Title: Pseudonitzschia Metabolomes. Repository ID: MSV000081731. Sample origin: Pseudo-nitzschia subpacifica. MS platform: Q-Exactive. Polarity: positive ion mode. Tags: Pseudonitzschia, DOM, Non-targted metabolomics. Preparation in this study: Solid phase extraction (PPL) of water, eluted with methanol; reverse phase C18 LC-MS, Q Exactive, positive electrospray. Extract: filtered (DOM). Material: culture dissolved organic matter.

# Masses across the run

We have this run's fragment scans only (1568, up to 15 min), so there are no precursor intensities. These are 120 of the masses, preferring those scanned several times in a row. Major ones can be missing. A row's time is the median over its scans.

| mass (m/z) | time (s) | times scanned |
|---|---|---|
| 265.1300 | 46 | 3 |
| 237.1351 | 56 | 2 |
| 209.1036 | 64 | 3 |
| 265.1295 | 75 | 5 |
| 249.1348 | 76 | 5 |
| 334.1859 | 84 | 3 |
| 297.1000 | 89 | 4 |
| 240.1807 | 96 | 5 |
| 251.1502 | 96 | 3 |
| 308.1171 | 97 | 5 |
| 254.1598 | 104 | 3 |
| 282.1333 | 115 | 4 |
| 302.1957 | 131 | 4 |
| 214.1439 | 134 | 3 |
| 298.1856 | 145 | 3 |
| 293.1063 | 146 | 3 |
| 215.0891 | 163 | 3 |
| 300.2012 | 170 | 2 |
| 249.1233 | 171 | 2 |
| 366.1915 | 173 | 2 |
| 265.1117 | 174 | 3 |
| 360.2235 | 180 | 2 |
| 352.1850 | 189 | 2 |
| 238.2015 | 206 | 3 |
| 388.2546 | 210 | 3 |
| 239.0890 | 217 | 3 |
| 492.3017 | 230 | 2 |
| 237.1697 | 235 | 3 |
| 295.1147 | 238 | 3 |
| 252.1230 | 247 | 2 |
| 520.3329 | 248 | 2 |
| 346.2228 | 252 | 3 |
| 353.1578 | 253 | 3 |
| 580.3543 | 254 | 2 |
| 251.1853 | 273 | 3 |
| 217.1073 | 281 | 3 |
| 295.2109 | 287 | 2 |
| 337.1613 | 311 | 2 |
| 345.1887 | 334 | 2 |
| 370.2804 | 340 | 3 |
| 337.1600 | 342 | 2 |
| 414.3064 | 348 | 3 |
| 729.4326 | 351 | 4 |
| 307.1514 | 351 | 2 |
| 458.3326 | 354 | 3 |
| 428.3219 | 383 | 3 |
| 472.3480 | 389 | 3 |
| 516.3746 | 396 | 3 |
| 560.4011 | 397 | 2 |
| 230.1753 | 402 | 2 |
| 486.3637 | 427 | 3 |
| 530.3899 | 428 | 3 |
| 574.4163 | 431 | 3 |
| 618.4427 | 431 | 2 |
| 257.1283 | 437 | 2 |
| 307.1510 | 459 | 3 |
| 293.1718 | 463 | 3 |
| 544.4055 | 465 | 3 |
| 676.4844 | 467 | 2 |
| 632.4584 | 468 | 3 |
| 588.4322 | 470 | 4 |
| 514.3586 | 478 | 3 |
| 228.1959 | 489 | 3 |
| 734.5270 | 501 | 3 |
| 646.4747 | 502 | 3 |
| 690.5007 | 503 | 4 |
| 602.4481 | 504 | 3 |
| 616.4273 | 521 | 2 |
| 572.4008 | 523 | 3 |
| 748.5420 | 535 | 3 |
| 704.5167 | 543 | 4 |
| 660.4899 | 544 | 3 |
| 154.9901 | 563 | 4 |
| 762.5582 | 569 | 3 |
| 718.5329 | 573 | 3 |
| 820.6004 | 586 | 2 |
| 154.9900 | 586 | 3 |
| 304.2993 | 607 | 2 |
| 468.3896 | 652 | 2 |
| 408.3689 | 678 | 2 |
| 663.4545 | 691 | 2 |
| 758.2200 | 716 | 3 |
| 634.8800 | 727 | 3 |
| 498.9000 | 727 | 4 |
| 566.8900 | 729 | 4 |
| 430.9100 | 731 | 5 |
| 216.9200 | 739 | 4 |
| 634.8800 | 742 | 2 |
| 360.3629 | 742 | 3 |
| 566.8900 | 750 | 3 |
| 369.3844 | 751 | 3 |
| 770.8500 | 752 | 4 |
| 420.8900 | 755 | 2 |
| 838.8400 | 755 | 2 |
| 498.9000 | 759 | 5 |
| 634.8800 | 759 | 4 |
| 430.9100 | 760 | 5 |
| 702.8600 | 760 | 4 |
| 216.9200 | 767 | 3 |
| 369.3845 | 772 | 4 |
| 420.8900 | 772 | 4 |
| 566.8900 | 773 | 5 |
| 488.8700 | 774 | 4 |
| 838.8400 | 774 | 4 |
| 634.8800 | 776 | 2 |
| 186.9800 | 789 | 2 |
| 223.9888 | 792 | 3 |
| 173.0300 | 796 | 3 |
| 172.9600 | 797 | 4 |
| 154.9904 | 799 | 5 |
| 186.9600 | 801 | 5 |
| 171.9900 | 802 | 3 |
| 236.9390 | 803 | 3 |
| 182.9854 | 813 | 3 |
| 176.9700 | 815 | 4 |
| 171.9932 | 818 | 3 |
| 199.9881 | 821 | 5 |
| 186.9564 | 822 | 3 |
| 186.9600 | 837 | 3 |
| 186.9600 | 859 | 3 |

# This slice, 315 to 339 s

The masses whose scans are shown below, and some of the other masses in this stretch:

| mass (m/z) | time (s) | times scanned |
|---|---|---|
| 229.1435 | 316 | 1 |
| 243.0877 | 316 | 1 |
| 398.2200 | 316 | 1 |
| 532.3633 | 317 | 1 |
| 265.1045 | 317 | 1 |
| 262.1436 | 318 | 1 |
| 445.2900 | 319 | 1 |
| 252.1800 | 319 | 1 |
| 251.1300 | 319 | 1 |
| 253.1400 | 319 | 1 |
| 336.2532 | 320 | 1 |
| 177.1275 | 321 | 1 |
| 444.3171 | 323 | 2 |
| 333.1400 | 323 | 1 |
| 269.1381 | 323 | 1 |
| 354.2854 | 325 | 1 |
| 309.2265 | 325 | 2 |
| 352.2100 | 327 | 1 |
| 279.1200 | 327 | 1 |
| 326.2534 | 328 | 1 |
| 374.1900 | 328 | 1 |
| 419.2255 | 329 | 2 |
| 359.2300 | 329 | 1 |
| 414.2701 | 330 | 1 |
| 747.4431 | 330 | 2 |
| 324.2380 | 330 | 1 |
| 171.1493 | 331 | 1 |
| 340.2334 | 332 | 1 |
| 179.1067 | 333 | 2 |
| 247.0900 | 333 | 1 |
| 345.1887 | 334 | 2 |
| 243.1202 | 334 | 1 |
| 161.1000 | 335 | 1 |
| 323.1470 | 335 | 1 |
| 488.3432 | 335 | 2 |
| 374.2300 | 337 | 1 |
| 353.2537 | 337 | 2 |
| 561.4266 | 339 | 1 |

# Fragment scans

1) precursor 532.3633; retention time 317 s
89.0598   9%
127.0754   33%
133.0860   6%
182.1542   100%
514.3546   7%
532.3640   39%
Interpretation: Best ion formula, uncertain: C31H50NO6+. (p = 0.81).
Assigned peaks:
532.3640: precursor
514.3546: C31H48NO5+ loss of H2O
182.1542: C11H20NO+
127.0754: C7H11O2+

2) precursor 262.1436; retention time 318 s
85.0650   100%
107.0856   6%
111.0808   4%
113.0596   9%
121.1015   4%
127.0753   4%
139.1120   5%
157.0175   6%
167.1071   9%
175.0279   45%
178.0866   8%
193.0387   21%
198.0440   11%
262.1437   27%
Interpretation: Ion formula C15H20NO3+; adduct and structure open. (p = 0.99).
Assigned peaks:
262.1437: precursor
178.0866: C10H12NO2+ loss of C5H8O
167.1071: C10H15O2+ loss of C5H5NO
139.1120: C9H15O+ loss of C6H5NO2
127.0753: C7H11O2+ loss of C8H9NO
121.1015: C9H13+ loss of C6H7NO3
113.0596: C6H9O2+ loss of C9H11NO
111.0808: C7H11O+ loss of C8H9NO2
107.0856: C8H11+ loss of C7H9NO3
85.0650: C5H9O+ loss of C10H11NO2

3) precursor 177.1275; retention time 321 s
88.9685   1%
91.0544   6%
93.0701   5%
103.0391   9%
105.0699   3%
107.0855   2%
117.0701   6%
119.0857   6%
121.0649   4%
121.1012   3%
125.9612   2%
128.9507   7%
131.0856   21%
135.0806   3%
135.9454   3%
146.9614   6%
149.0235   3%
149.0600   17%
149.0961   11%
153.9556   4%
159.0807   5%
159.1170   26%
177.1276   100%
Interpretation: Ion formula C12H17O+; adduct and structure open. (p = 1.00).
Assigned peaks:
177.1276: precursor
159.1170: C12H15+ loss of H2O
149.0961: C10H13O+ loss of C2H4
135.0806: C9H11O+ loss of C3H6
131.0856: C10H11+ loss of C2H6O
121.1012: C9H13+ loss of C3H4O
121.0649: C8H9O+ loss of C4H8
119.0857: C9H11+ loss of C3H6O
117.0701: C9H9+ loss of C3H8O
107.0855: C8H11+ loss of C4H6O
105.0699: C8H9+ loss of C4H8O
93.0701: C7H9+ loss of C5H8O
91.0544: C7H7+ loss of C5H10O

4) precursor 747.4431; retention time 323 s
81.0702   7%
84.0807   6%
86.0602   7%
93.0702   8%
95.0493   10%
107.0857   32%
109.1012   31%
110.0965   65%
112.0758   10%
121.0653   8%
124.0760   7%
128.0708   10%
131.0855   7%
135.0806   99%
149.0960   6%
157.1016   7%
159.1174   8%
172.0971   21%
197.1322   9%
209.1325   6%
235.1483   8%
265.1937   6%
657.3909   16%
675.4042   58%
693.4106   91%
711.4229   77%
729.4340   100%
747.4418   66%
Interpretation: C40H63N2O11+; most likely C40H62N2O11 as [M+H]+. No structure assigned. (p = 0.76).
Assigned peaks:
747.4418: precursor
729.4340: C40H61N2O10+ loss of H2O
711.4229: C40H59N2O9+ loss of 2 H2O
693.4106: C40H57N2O8+ loss of 3 H2O
657.3909: C40H53N2O6+
235.1483: C18H19+
209.1325: C16H17+
197.1322: C15H17+
172.0971: C8H14NO3+
159.1174: C12H15+
157.1016: C12H13+
149.0960: C10H13O+
135.0806: C9H11O+
131.0855: C10H11+
128.0708: C6H10NO2+
124.0760: C7H10NO+
121.0653: C8H9O+
112.0758: C6H10NO+
110.0965: C7H12N+
109.1012: C8H13+
107.0857: C8H11+
95.0493: C6H7O+
93.0702: C7H9+
86.0602: C4H8NO+
84.0807: C5H10N+
81.0702: C6H9+

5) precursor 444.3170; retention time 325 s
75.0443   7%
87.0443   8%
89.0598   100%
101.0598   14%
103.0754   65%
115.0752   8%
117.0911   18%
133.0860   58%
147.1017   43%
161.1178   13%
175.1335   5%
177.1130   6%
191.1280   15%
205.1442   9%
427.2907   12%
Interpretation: C20H46NO9+; most likely C20H42O9 as [M+NH4]+. No structure assigned. (p = 0.93). Class: Organooxygen compounds.
Assigned peaks:
427.2907: C20H43O9+ loss of NH3
205.1442: C10H21O4+
191.1280: C9H19O4+
177.1130: C8H17O4+
175.1335: C9H19O3+
161.1178: C8H17O3+
147.1017: C7H15O3+
133.0860: C6H13O3+
117.0911: C6H13O2+
115.0752: C6H11O2+
103.0754: C5H11O2+
101.0598: C5H9O2+
89.0598: C4H9O2+
87.0443: C4H7O2+
75.0443: C3H7O2+

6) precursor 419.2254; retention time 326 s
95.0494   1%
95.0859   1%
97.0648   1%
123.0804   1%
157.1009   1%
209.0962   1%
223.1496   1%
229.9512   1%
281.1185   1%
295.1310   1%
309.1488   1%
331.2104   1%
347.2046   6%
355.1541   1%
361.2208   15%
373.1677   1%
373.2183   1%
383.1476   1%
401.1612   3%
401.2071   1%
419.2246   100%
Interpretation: C18H36NaO9+; most likely C18H36O9 as [M+Na]+. No structure assigned. (p = 0.93).
Assigned peaks:
419.2246: precursor
361.2208: C16H34NaO7+ loss of C2H2O2
347.2046: C15H32NaO7+ loss of C3H4O2
331.2104: C15H32NaO6+ loss of C3H4O3
209.0962: C15H13O+
157.1009: C12H13+
123.0804: C8H11O+
97.0648: C6H9O+
95.0859: C7H11+
95.0494: C6H7O+
Ranked candidates for C18H36O9 [M+Na]+:
CCCCOCCOCCOCCOCCOCCOCCOCC(=O)O, p=40%
something else, p=60%

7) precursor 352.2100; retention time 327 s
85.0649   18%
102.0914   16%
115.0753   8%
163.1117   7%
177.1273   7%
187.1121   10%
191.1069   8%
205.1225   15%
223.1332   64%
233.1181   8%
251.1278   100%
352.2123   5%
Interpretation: Fragments with one fitting formula: 163.1117 C11H15O+, 115.0753 C6H11O2+, 102.0914 C5H12NO+, 85.0649 C5H9O+. Candidate ion formulas, none certain: C17H31NNaO5+, score 0.18.

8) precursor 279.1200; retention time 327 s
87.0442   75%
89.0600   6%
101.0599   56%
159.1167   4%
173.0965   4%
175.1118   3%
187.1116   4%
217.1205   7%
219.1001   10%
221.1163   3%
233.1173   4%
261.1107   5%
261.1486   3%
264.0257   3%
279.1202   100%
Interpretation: C13H20NaO5+; most likely C13H20O5 as [M+Na]+. No structure assigned. This scan alone may not settle the call. (p = 0.82).
Assigned peaks:
279.1202: precursor
261.1107: C13H18NaO4+ loss of H2O
219.1001: C11H16NaO3+ loss of C2H4O2
217.1205: C12H18NaO2+ loss of CH2O3
187.1116: C13H15O+
175.1118: C12H15O+
173.0965: C12H13O+
159.1167: C12H15+
101.0599: C5H9O2+ loss of C8H11NaO3
89.0600: C4H9O2+ loss of C9H11NaO3
87.0442: C4H7O2+ loss of C9H13NaO3

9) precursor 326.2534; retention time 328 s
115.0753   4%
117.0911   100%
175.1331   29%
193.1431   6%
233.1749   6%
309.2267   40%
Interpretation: Tentatively PPG (5), CC(O)COC(C)COC(C)COC(C)COC(C)CO or a related isomer (C15H32O6, [M+NH4]+). (p = 0.57). Class: Organooxygen compounds.
Assigned peaks:
309.2267: C15H33O6+ loss of NH3
233.1749: C12H25O4+
193.1431: C9H21O4+ loss of C6H15NO2
175.1331: C9H19O3+
117.0911: C6H13O2+
115.0753: C6H11O2+
Ranked candidates for C15H32O6 [M+NH4]+:
PPG (5), CC(O)COC(C)COC(C)COC(C)COC(C)CO, p=33%
OCCCOCCCOCCCOCCCOCCCO, p=22%
CC(O)COCC(C)OCC(C)OCC(C)OCC(C)O (in silico), p=6%
CC(O)COC(C)COCC(C)OCC(C)OCC(C)O, p=4%
CC(O)COCC(C)OC(C)COCC(C)OC(C)CO, p=3%
something else, p=32%

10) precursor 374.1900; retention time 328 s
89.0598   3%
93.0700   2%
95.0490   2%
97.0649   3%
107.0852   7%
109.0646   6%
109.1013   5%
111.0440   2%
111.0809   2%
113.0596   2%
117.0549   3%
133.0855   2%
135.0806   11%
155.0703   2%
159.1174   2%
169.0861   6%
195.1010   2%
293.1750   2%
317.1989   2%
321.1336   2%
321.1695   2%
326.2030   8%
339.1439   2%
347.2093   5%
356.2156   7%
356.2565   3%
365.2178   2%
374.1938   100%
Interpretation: Fragments with one fitting formula: 159.1174 C12H15+, 155.0703 C8H11O3+, 135.0806 C9H11O+, 117.0549 C5H9O3+, 113.0596 C6H9O2+, 111.0809 C7H11O+, 111.0440 C6H7O2+, 109.1013 C8H13+, 109.0646 C7H9O+, 107.0852 C8H11+, 97.0649 C6H9O+, 95.0490 C6H7O+, 93.0700 C7H9+, 89.0598 C4H9O2+.

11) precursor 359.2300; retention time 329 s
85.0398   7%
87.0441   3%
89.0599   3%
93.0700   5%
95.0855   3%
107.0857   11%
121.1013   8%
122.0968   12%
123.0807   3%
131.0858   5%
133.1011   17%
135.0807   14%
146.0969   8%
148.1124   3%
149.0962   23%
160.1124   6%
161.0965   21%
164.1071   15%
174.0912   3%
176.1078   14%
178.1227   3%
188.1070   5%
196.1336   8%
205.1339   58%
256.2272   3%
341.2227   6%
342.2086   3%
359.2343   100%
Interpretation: Fragments with one fitting formula: 164.1071 C10H14NO+, 160.1124 C11H14N+, 149.0962 C10H13O+, 146.0969 C10H12N+, 135.0807 C9H11O+, 133.1011 C10H13+, 131.0858 C10H11+, 122.0968 C8H12N+, 121.1013 C9H13+, 107.0857 C8H11+, 93.0700 C7H9+, 89.0599 C4H9O2+, 85.0398 C3H5N2O+.

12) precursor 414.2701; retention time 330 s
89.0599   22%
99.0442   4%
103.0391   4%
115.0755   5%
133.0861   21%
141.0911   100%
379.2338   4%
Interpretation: Comes out with scan 6, and together they fit one molecule, C18H36O9, as [M+Na]+ there and [M+NH4]+ here. The ion is then C18H40NO9+.
Assigned peaks:
379.2338: C18H35O8+ loss of H2O + NH3
141.0911: C8H13O2+
133.0861: C6H13O3+
115.0755: C6H11O2+
103.0391: C4H7O3+
99.0442: C5H7O2+
89.0599: C4H9O2+

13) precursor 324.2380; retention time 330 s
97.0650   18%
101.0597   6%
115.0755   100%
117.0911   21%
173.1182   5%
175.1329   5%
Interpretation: C15H34NO6+; most likely C15H30O6 as [M+NH4]+. No structure assigned. (p = 0.99).
Assigned peaks:
175.1329: C9H19O3+ loss of C6H15NO3
173.1182: C9H17O3+
117.0911: C6H13O2+
115.0755: C6H11O2+
101.0597: C5H9O2+
97.0650: C6H9O+

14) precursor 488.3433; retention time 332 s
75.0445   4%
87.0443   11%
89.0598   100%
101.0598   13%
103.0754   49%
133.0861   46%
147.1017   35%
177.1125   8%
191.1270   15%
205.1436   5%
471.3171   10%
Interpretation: C22H50NO10+; most likely C22H46O10 as [M+NH4]+. No structure assigned. (p = 0.96). Class: Organooxygen compounds.
Assigned peaks:
471.3171: C22H47O10+ loss of NH3
205.1436: C10H21O4+
191.1270: C9H19O4+
177.1125: C8H17O4+
147.1017: C7H15O3+
133.0861: C6H13O3+
103.0754: C5H11O2+
101.0598: C5H9O2+
89.0598: C4H9O2+
87.0443: C4H7O2+
75.0445: C3H7O2+
Ranked candidates for C22H46O10 [M+NH4]+:
CCCOCCOCCOCCOCCOCCOCCOCCOCCOCCOC, p=28%
COCCOCCOCCOCCOCCOCCOCCOCCOCCOC(C)C, p=11%
something else, p=61%

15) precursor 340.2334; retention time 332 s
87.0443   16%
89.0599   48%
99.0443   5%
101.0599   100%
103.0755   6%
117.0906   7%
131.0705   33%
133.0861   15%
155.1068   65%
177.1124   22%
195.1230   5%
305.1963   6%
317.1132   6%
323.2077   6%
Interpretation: C15H34NO7+; most likely C15H30O7 as [M+NH4]+. No structure assigned. (p = 0.94).
Assigned peaks:
323.2077: C15H31O7+ loss of NH3
305.1963: C15H29O6+ loss of H2O + NH3
195.1230: C8H19O5+ loss of C7H15NO2
177.1124: C8H17O4+ loss of C7H17NO3
155.1068: C9H15O2+
133.0861: C6H13O3+
131.0705: C6H11O3+
117.0906: C6H13O2+
103.0755: C5H11O2+
101.0599: C5H9O2+
99.0443: C5H7O2+
89.0599: C4H9O2+
87.0443: C4H7O2+

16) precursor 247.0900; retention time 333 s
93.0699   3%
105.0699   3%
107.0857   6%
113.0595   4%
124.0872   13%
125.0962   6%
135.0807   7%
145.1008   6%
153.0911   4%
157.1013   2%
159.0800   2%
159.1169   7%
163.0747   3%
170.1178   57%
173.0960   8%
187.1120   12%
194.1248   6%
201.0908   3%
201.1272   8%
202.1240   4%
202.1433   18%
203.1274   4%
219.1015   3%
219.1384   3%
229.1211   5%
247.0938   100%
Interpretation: Fragments with one fitting formula: 159.1169 C12H15+, 145.1008 C11H13+, 135.0807 C9H11O+, 124.0872 C6H10N3+, 107.0857 C8H11+, 105.0699 C8H9+, 93.0699 C7H9+.

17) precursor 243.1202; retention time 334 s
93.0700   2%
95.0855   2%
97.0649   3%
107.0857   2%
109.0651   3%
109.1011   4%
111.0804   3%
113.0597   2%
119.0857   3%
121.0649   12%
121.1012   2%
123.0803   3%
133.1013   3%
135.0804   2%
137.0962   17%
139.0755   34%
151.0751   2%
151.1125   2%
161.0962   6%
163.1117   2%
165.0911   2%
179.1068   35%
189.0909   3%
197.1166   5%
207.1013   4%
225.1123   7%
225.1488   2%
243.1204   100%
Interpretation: Best ion formula, uncertain: C10H20NaO5+. This ion alone may not settle the call. (p = 0.76).
Assigned peaks:
243.1204: precursor
165.0911: C10H13O2+
151.1125: C10H15O+
151.0751: C9H11O2+
139.0755: C8H11O2+
137.0962: C9H13O+
135.0804: C9H11O+
133.1013: C10H13+
123.0803: C8H11O+
121.1012: C9H13+
121.0649: C8H9O+
119.0857: C9H11+
113.0597: C6H9O2+
111.0804: C7H11O+
109.1011: C8H13+
109.0651: C7H9O+
107.0857: C8H11+
97.0649: C6H9O+
95.0855: C7H11+
93.0700: C7H9+

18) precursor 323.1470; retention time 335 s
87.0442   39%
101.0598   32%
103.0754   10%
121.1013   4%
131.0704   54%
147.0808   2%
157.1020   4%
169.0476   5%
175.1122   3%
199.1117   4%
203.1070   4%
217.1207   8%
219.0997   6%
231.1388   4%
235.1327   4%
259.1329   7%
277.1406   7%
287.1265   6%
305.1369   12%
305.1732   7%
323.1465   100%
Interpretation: Best ion formula, uncertain: C15H24NaO6+. This scan alone may not settle the call. (p = 0.67).
Assigned peaks:
323.1465: precursor
305.1369: C15H22NaO5+ loss of H2O
277.1406: C14H22NaO4+ loss of CH2O2
235.1327: C14H19O3+
231.1388: C15H19O2+
219.0997: C11H16NaO3+ loss of C4H8O3
217.1207: C12H18NaO2+ loss of C3H6O4
203.1070: C13H15O2+
199.1117: C14H15O+
175.1122: C12H15O+
169.0476: C6H10NaO4+ loss of C9H14O2
157.1020: C12H13+
147.0808: C10H11O+
131.0704: C6H11O3+ loss of C9H13NaO3
121.1013: C9H13+
103.0754: C5H11O2+
101.0598: C5H9O2+
87.0442: C4H7O2+

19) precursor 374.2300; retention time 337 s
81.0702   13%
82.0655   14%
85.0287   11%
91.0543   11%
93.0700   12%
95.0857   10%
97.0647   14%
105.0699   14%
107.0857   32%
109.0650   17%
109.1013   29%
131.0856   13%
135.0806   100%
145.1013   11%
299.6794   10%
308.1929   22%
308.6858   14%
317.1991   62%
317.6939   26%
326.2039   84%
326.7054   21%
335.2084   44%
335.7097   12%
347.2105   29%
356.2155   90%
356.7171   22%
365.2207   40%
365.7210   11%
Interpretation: Fragments with one fitting formula: 145.1013 C11H13+, 135.0806 C9H11O+, 131.0856 C10H11+, 109.1013 C8H13+, 109.0650 C7H9O+, 107.0857 C8H11+, 105.0699 C8H9+, 97.0647 C6H9O+, 95.0857 C7H11+, 93.0700 C7H9+, 91.0543 C7H7+, 85.0287 C4H5O2+, 82.0655 C5H8N+, 81.0702 C6H9+.

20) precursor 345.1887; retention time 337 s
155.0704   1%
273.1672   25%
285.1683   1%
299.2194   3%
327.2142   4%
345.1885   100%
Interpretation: Appears at about the same time as scan 15, and the two masses fit one molecule, C15H30O7, as [M+NH4]+ there and [M+Na]+ here. So this ion is probably C15H30NaO7+.
Assigned peaks:
345.1885: precursor
285.1683: C13H26NaO5+ loss of C2H4O2
273.1672: C12H26NaO5+ loss of C3H4O2
155.0704: C8H11O3+
Ranked candidates for C15H30O7 [M+Na]+:
CCCCOCCOCCOCCOCCOCCC(=O)O, p=46%
CC(O)COC(C)COC(C)COC(C)COCCC(=O)O, p=4%
something else, p=50%

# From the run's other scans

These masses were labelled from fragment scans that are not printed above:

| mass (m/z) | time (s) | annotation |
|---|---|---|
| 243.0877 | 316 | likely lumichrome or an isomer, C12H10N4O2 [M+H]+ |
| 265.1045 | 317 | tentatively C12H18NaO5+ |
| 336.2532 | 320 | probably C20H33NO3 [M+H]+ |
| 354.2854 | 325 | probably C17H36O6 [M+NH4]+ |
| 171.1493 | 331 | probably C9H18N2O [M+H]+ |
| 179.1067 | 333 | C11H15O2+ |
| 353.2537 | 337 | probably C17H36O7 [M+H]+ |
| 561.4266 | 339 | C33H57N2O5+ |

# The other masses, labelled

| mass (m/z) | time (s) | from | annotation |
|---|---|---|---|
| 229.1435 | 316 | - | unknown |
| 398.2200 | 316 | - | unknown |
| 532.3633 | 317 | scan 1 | tentatively C31H50NO6+ |
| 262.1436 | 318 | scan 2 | C15H20NO3+ |
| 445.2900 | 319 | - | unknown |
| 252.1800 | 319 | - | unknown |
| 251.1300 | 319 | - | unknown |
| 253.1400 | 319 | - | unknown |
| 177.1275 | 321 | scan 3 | C12H17O+ |
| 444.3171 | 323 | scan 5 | probably C20H42O9 [M+NH4]+, in a PEG-type series, so probably a contaminant |
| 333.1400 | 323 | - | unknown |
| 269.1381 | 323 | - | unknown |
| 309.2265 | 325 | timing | probably [M+H]+ of the molecule that gives 326.2534 (tentatively PPG (5) or an isomer), usually a lab contaminant |
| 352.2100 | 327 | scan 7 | unknown |
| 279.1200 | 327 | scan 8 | probably C13H20O5 [M+Na]+ |
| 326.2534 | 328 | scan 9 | tentatively PPG (5) or an isomer, C15H32O6 [M+NH4]+, usually a lab contaminant |
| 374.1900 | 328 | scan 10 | unknown |
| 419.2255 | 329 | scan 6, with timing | probably [M+Na]+ of the molecule that gives 414.2701 (C18H36O9) |
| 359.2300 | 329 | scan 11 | unknown |
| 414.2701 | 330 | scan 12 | probably C18H36O9 [M+NH4]+ |
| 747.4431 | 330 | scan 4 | probably C40H62N2O11 [M+H]+ |
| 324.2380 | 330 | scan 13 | probably C15H30O6 [M+NH4]+ |
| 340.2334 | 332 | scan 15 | probably C15H30O7 [M+NH4]+, in a PEG-type series, so probably a contaminant |
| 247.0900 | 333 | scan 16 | unknown |
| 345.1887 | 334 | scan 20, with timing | probably [M+Na]+ of the molecule that gives 340.2334 (C15H30O7), in a PEG-type series, so probably a contaminant |
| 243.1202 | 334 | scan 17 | tentatively C10H20NaO5+ |
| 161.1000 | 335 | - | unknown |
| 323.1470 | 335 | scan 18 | tentatively C15H24NaO6+ |
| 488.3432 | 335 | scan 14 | probably C22H46O10 [M+NH4]+, in a PEG-type series, so probably a contaminant |
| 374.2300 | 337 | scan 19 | unknown |

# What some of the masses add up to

- At 328 s, 2 masses probably come from one molecule, tentatively PPG (5) or an isomer (C15H32O6), usually a lab contaminant: 326.2534 [M+NH4]+ and 309.2265 [M+H]+.
- At 330 s, 2 masses probably come from one molecule, C18H36O9: 414.2701 [M+NH4]+ and 419.2255 [M+Na]+.
- At 332 s, 2 masses probably come from one molecule, C15H30O7, in a PEG-type series, so probably a contaminant: 340.2334 [M+NH4]+ and 345.1887 [M+Na]+.